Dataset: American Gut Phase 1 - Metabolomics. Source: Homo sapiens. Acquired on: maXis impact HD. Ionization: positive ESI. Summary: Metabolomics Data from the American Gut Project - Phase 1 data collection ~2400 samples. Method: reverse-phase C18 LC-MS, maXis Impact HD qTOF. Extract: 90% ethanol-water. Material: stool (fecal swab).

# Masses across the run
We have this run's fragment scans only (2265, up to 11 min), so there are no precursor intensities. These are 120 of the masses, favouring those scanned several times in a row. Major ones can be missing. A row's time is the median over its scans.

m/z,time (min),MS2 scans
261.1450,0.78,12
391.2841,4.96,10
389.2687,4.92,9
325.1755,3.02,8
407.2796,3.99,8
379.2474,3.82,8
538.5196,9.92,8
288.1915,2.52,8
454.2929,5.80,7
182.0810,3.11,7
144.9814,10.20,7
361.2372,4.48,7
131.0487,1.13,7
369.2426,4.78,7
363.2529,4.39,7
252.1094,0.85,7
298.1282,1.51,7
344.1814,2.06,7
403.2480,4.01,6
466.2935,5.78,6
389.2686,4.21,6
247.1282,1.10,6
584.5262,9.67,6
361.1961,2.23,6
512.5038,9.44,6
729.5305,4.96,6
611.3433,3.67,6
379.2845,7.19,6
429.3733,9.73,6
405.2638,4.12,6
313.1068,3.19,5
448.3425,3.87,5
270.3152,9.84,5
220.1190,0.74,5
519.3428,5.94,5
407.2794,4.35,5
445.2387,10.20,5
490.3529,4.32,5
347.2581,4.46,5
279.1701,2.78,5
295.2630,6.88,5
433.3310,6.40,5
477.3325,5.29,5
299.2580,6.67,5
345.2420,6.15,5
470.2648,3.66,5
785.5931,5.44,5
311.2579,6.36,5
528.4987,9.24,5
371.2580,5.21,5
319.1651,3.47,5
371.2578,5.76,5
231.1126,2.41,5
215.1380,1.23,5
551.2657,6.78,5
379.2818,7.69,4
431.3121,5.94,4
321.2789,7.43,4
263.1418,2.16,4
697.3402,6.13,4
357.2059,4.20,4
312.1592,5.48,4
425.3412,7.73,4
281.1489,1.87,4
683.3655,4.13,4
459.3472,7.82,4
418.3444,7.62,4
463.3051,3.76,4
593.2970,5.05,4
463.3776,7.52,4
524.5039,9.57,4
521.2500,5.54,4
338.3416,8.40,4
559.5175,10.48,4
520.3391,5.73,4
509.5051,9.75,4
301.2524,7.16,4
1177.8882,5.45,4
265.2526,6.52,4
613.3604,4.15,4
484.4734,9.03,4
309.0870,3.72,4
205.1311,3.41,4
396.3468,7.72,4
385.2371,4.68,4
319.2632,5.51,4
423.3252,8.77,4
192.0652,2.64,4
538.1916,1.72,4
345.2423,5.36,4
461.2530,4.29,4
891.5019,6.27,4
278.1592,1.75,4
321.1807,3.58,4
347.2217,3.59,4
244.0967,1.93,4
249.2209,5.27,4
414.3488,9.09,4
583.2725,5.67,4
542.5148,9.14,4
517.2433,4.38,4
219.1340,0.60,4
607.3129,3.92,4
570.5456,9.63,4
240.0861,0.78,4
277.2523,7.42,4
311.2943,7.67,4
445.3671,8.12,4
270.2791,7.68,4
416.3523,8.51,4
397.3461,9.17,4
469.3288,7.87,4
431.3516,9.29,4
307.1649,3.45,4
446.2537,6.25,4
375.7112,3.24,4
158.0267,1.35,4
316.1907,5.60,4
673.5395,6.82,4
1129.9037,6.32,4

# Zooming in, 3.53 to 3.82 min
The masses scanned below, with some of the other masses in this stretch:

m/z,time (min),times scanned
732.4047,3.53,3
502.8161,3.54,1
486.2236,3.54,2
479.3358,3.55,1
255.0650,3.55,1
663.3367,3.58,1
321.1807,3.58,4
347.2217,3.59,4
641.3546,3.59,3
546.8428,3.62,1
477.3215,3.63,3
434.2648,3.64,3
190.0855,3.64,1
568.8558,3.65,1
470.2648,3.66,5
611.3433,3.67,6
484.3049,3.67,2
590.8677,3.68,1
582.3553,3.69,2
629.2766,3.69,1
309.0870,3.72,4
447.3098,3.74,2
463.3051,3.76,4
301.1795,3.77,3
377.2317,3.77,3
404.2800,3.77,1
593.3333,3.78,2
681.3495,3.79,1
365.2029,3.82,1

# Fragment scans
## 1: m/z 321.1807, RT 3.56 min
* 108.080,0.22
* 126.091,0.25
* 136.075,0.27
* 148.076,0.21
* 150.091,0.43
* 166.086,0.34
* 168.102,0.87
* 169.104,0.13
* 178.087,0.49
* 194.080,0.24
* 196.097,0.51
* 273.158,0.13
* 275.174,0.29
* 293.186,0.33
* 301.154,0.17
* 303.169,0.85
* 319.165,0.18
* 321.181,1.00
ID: Composition C17H25N2O4+; not identified further.
Annotated peaks:
- 108.080: C7H10N+
- 126.091: C7H12NO+
- 136.075: C8H10NO+
- 148.076: C9H10NO+
- 150.091: C9H12NO+
- 166.086: C9H12NO2+
- 168.102: C9H14NO2+
- 178.087: C10H12NO2+
- 194.080: C10H12NO3+
- 196.097: C10H14NO3+
- 273.158: C16H21N2O2+ (loss of CH4O2)
- 275.174: C16H23N2O2+ (loss of CH2O2)
- 293.186: C16H25N2O3+ (loss of CO)
- 303.169: C17H23N2O3+ (loss of H2O)
- 321.181: C17H25N2O4+ precursor

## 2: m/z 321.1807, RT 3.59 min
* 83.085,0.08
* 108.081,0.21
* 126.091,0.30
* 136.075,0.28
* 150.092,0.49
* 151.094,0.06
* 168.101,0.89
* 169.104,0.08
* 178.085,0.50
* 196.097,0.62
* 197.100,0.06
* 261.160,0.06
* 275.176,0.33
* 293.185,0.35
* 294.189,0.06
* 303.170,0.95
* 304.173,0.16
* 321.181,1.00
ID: Composition C17H25N2O4+; not identified further.
Annotated peaks:
- 83.085: C6H11+
- 108.081: C7H10N+
- 126.091: C7H12NO+
- 136.075: C8H10NO+
- 150.092: C9H12NO+
- 168.101: C9H14NO2+
- 178.085: C10H12NO2+
- 196.097: C10H14NO3+
- 261.160: C15H21N2O2+ (loss of C2H4O2)
- 275.176: C16H23N2O2+ (loss of CH2O2)
- 293.185: C16H25N2O3+ (loss of CO)
- 303.170: C17H23N2O3+ (loss of H2O)
- 321.181: C17H25N2O4+ precursor

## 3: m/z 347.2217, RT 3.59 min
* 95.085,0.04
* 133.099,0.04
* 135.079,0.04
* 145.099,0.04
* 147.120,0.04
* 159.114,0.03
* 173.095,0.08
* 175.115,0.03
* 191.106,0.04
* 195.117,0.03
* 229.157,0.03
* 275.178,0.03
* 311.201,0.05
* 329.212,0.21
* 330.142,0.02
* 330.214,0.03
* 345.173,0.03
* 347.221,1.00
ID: Composition C21H31O4+; not identified further.
Structure candidates for C21H30O4 [M+H]+, most likely first:
- Corticosterone, CC12CCC(=O)C=C1CCC1C2C(O)CC2(C)C(C(=O)CO)CCC12 0.10
- CC12CCC(O)CC1=CCC1C2C(=O)CC2(C)C(C(=O)CO)CCC12 0.04
- formebolone m, CC12C=C(CO)C(=O)C=C1CCC1C2C(O)CC2(C)C1CCC2(C)O 0.03
- something else 0.83
Annotated peaks:
- 95.085: C7H11+
- 135.079: C9H11O+
- 173.095: C12H13O+
- 191.106: C12H15O2+
- 229.157: C16H21O+
- 275.178: C21H23+
- 311.201: C21H27O2+ (loss of 2 H2O)
- 329.212: C21H29O3+ (loss of H2O)
- 347.221: C21H31O4+ precursor

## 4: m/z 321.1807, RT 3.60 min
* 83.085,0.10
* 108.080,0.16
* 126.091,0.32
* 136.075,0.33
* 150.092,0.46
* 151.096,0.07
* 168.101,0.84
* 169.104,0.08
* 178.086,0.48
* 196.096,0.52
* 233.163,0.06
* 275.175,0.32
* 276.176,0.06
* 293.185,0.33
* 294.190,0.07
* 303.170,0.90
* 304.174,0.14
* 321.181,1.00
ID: Composition C17H25N2O4+; not identified further.
Annotated peaks:
- 83.085: C6H11+
- 108.080: C7H10N+
- 126.091: C7H12NO+
- 136.075: C8H10NO+
- 150.092: C9H12NO+
- 168.101: C9H14NO2+
- 178.086: C10H12NO2+
- 196.096: C10H14NO3+
- 275.175: C16H23N2O2+ (loss of CH2O2)
- 293.185: C16H25N2O3+ (loss of CO)
- 303.170: C17H23N2O3+ (loss of H2O)
- 321.181: C17H25N2O4+ precursor

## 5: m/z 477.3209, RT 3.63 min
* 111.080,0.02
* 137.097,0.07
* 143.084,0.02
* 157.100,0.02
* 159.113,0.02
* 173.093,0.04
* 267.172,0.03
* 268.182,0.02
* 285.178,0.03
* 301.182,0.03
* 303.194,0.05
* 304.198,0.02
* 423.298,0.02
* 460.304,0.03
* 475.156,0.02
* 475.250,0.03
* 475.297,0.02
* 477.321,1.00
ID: Ion formula probably C28H45O6+.

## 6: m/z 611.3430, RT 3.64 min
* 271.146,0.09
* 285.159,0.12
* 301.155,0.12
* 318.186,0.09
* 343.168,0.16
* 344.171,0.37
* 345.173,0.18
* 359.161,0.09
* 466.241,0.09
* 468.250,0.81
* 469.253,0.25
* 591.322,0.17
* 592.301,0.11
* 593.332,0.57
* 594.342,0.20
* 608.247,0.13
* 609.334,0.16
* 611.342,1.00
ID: C33H47N4O7+; most likely C33H46N4O7 as [M+H]+. No structure assigned. Likely class: Tetrapyrroles and derivatives.
Annotated peaks:
- 285.159: C17H21N2O2+
- 301.155: C17H21N2O3+
- 318.186: C22H24NO+
- 343.168: C24H23O2+
- 344.171: C16H26NO7+
- 359.161: C22H21N3O2+•
- 466.241: C22H34N4O7+•
- 593.332: C33H45N4O6+ (loss of H2O)
- 594.342: C33H46N4O6+•
- 611.342: C33H47N4O7+ precursor

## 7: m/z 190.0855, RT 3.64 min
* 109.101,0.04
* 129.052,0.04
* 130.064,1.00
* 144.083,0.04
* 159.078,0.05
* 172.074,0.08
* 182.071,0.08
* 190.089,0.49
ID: Ion formula probably C11H12NO2+. A better scan would help confirm this.

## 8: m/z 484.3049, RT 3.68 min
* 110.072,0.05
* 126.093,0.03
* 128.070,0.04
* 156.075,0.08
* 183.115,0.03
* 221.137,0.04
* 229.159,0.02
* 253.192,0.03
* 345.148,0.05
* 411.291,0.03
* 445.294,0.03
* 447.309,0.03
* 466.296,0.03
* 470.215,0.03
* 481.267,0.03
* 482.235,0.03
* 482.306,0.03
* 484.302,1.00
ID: Low-mass fragments fit 128.070 C6H10NO2+.

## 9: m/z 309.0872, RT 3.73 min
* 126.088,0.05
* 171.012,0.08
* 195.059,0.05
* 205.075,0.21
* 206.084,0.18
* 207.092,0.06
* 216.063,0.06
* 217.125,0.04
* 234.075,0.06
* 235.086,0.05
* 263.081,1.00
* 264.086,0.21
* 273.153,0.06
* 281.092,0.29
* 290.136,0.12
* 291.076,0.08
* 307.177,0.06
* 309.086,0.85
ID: C17H13N2O4+; most likely C17H12N2O4 as [M+H]+. No structure assigned.
Structure candidates for C17H12N2O4 [M+H]+, most likely first:
- Flazin, O=C(O)c1cc2c([nH]c3ccccc32)c(-c2ccc(CO)o2)n1 0.47
- something else 0.53
Annotated peaks:
- 205.075: C14H9N2+
- 206.084: C14H10N2+•
- 235.086: C15H11N2O+ (loss of C2H2O3)
- 263.081: C16H11N2O2+ (loss of CH2O2)
- 281.092: C16H13N2O3+ (loss of CO)
- 291.076: C17H11N2O3+ (loss of H2O)
- 309.086: C17H13N2O4+ precursor

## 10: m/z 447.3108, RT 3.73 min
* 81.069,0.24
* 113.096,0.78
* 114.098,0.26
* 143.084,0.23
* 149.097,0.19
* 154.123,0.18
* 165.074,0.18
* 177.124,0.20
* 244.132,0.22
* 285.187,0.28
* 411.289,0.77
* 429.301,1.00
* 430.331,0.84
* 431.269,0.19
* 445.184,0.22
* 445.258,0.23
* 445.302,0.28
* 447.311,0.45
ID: Composition C27H43O5+; not identified further.

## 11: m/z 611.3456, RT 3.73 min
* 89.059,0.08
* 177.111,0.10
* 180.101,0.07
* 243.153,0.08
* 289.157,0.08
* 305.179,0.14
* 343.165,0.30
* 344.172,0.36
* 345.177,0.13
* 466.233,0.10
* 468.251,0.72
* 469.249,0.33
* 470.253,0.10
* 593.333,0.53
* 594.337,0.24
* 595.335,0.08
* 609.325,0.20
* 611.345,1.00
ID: C33H47N4O7+; most likely C33H46N4O7 as [M+H]+. No structure assigned. Likely class: Tetrapyrroles and derivatives.
Structure candidates for C33H46N4O7 [M+H]+, most likely first:
- CCC1C(C=C2NC(Cc3[nH]c(CC4NC(=O)C(C(C)O)=C4C)c(C)c3CCC(=O)O)=C(CCC(=O)O)C2C)NC(=O)C1C 0.06
- CC=C1C(O)NC(Cc2[nH]c(C=c3[nH]c(=C(O)C4NC(=O)C(C)C4CC)c(C)c3CCC(=O)O)c(CCC(=O)O)c2C)C1C 0.06
- something else 0.88
Annotated peaks:
- 180.101: C10H14NO2+
- 289.157: C21H21O+
- 343.165: C19H23N2O4+
- 344.172: C19H24N2O4+•
- 466.233: C26H32N3O5+
- 468.251: C31H34NO3+
- 469.249: C30H33N2O3+
- 593.333: C33H45N4O6+ (loss of H2O)
- 611.345: C33H47N4O7+ precursor

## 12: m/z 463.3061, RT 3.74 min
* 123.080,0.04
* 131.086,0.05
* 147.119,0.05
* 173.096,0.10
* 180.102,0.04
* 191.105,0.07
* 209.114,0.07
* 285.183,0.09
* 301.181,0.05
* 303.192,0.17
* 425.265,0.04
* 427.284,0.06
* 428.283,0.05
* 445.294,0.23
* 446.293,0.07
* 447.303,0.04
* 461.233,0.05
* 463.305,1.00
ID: Ion formula probably C27H43O6+.

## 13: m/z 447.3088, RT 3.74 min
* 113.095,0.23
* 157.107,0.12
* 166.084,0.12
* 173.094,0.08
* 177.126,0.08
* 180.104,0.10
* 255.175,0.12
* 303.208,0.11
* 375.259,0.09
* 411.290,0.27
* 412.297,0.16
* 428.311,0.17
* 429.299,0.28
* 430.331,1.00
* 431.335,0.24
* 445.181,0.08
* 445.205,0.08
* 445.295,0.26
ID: Ion formula probably C27H43O5+. A better scan would help confirm this.

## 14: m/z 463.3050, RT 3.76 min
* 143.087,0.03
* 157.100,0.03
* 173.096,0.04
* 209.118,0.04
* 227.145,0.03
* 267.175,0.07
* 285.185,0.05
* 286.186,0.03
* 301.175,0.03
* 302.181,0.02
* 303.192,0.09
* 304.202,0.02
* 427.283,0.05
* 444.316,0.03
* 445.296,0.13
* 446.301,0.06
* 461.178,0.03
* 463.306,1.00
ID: Composition C27H43O6+; not identified further.

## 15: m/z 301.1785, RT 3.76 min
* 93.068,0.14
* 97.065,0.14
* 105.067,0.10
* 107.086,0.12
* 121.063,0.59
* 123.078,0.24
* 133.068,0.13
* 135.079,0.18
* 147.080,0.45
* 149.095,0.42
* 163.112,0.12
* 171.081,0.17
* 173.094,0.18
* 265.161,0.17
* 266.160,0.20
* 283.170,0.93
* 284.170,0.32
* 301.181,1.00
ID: Low-mass fragments fit 107.086 C8H11+, 97.065 C6H9O+.

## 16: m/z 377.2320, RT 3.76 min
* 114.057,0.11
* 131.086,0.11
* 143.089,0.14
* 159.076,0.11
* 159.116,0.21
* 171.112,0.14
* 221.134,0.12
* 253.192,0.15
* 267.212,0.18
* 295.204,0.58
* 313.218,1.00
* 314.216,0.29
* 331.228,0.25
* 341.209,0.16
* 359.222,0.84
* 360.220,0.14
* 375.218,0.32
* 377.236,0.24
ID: C22H33O5+; most likely C22H32O5 as [M+H]+. No structure assigned.

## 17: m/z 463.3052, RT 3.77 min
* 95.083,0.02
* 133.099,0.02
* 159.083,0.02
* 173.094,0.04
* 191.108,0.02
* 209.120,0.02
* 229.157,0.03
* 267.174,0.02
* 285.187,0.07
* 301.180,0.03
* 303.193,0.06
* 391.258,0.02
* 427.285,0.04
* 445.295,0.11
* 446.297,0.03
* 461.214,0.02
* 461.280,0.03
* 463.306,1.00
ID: Composition C27H43O6+; not identified further.

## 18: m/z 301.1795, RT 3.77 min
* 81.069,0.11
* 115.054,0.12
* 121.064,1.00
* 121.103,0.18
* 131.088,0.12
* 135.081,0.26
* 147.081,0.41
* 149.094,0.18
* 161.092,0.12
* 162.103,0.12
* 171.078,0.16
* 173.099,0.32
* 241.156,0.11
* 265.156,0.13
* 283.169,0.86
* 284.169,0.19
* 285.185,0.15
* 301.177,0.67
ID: Neutral losses: H2O to 283.169. Low-mass fragments fit 135.081 C9H11O+, 121.064 C8H9O+, 115.054 C9H7+, 81.069 C6H9+.

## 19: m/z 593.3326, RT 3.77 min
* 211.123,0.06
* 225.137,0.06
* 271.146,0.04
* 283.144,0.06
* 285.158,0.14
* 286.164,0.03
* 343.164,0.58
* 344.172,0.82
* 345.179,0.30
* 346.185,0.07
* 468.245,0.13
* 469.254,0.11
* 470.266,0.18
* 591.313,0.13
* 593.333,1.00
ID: C33H45N4O6+; most likely C33H44N4O6 as [M+H]+. No structure assigned.
Structure candidates for C33H44N4O6 [M+H]+, most likely first:
- CCC1=C(C)C(=O)NC1CC1=NC(=Cc2[nH]c(CC3NC(=O)C(CC)C3C)c(C)c2CCC(=O)O)C(CCC(=O)O)=C1C (in silico) 0.12
- CCC=C(C)C(Cc1[nH]c(C=C2N=C(CC3NC(=O)C(C)=C3CC)C(C)=C2CCC(=O)O)c(CCC(=O)O)c1C)NC=O 0.04
- something else 0.84
Annotated peaks:
- 211.123: C14H15N2+
- 271.146: C21H19+
- 283.144: C17H19N2O2+
- 285.158: C17H21N2O2+
- 343.164: C19H23N2O4+
- 344.172: C19H24N2O4+•
- 345.179: C19H25N2O4+
- 469.254: C26H35N3O5+•
- 593.333: C33H45N4O6+ precursor

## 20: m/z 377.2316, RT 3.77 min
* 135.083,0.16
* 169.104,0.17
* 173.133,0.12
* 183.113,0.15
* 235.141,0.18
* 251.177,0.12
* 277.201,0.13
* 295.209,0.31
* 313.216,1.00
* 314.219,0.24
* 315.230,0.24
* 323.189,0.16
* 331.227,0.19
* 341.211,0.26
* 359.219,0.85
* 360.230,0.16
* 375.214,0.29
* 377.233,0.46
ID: Composition C22H33O5+; not identified further.

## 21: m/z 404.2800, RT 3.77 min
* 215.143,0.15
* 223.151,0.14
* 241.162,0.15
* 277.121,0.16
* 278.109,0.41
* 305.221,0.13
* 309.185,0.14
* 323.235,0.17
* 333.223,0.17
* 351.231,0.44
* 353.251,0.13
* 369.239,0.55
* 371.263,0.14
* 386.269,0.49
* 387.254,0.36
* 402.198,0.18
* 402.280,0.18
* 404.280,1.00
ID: Composition C24H38NO4+; not identified further.

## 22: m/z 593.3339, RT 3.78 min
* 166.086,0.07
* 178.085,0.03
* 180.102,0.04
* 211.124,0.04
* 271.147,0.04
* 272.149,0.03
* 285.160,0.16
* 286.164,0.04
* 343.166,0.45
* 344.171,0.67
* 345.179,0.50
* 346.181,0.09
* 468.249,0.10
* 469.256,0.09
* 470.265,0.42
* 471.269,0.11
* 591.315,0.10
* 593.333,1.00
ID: C33H45N4O6+; most likely C33H44N4O6 as [M+H]+. No structure assigned.
Structure candidates for C33H44N4O6 [M+H]+, most likely first:
- CCC1=C(C)C(=O)NC1CC1=NC(=Cc2[nH]c(CC3NC(=O)C(CC)C3C)c(C)c2CCC(=O)O)C(CCC(=O)O)=C1C (in silico) 0.12
- CCC=C(C)C(Cc1[nH]c(C=C2N=C(CC3NC(=O)C(C)=C3CC)C(C)=C2CCC(=O)O)c(CCC(=O)O)c1C)NC=O 0.04
- something else 0.84
Annotated peaks:
- 166.086: C9H12NO2+
- 178.085: C10H12NO2+
- 180.102: C10H14NO2+
- 271.147: C21H19+
- 272.149: C13H22NO5+
- 285.160: C17H21N2O2+
- 343.166: C19H23N2O4+
- 344.171: C19H24N2O4+•
- 345.179: C19H25N2O4+
- 468.249: C26H34N3O5+
- 469.256: C28H37O6+
- 593.333: C33H45N4O6+ precursor

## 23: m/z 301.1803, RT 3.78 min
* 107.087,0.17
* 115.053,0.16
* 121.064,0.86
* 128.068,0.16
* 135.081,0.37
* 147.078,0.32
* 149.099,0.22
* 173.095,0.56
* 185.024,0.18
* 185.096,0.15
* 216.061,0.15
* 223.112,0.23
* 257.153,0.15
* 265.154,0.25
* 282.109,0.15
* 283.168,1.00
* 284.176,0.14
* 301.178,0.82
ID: Composition C19H25O3+; not identified further.

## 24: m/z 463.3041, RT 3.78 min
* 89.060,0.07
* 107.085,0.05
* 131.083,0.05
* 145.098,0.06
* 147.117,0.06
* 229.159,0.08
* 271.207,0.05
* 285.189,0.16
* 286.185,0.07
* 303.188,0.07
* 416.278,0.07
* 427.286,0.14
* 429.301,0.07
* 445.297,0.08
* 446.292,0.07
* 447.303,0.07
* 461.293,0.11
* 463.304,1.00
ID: Ion formula probably C27H43O6+.

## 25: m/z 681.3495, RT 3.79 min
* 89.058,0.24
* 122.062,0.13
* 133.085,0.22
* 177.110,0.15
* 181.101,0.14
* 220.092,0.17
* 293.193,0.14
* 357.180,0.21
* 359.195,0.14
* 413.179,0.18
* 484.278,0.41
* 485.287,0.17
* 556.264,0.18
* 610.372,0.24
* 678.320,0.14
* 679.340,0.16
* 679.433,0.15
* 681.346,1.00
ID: Low-mass fragments fit 133.085 C6H13O3+.

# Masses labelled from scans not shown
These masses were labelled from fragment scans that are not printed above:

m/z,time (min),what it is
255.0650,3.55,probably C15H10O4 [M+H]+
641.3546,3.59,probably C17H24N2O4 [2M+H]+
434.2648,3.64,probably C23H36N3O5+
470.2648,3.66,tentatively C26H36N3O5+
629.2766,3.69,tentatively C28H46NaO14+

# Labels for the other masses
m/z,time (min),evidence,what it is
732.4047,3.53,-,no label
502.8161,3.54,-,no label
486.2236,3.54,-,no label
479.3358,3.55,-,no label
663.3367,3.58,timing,probably [2M+Na]+ of the molecule that gives 641.3546 (C17H24N2O4)
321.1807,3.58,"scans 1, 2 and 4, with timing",probably [M+H]+ of the molecule that gives 641.3546 (C17H24N2O4)
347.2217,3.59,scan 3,C21H31O4+
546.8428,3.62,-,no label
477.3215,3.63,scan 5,tentatively C28H45O6+
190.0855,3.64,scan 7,tentatively C11H12NO2+
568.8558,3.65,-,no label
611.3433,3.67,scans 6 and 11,probably C33H46N4O7 [M+H]+
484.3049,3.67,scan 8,no label
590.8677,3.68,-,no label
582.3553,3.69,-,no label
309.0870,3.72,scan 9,probably C17H12N2O4 [M+H]+
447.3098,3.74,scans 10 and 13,probably C27H43O5+
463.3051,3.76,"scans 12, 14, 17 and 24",tentatively C27H43O6+
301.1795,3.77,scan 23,probably C19H25O3+
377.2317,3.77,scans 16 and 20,probably C22H32O5 [M+H]+
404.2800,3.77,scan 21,probably C24H38NO4+
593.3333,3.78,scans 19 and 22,probably C33H44N4O6 [M+H]+
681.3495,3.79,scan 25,no label
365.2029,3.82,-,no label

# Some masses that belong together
- At 3.59 min, 3 masses probably come from one molecule, C17H24N2O4: 641.3546 [2M+H]+, 321.1807 [M+H]+ and 663.3367 [2M+Na]+.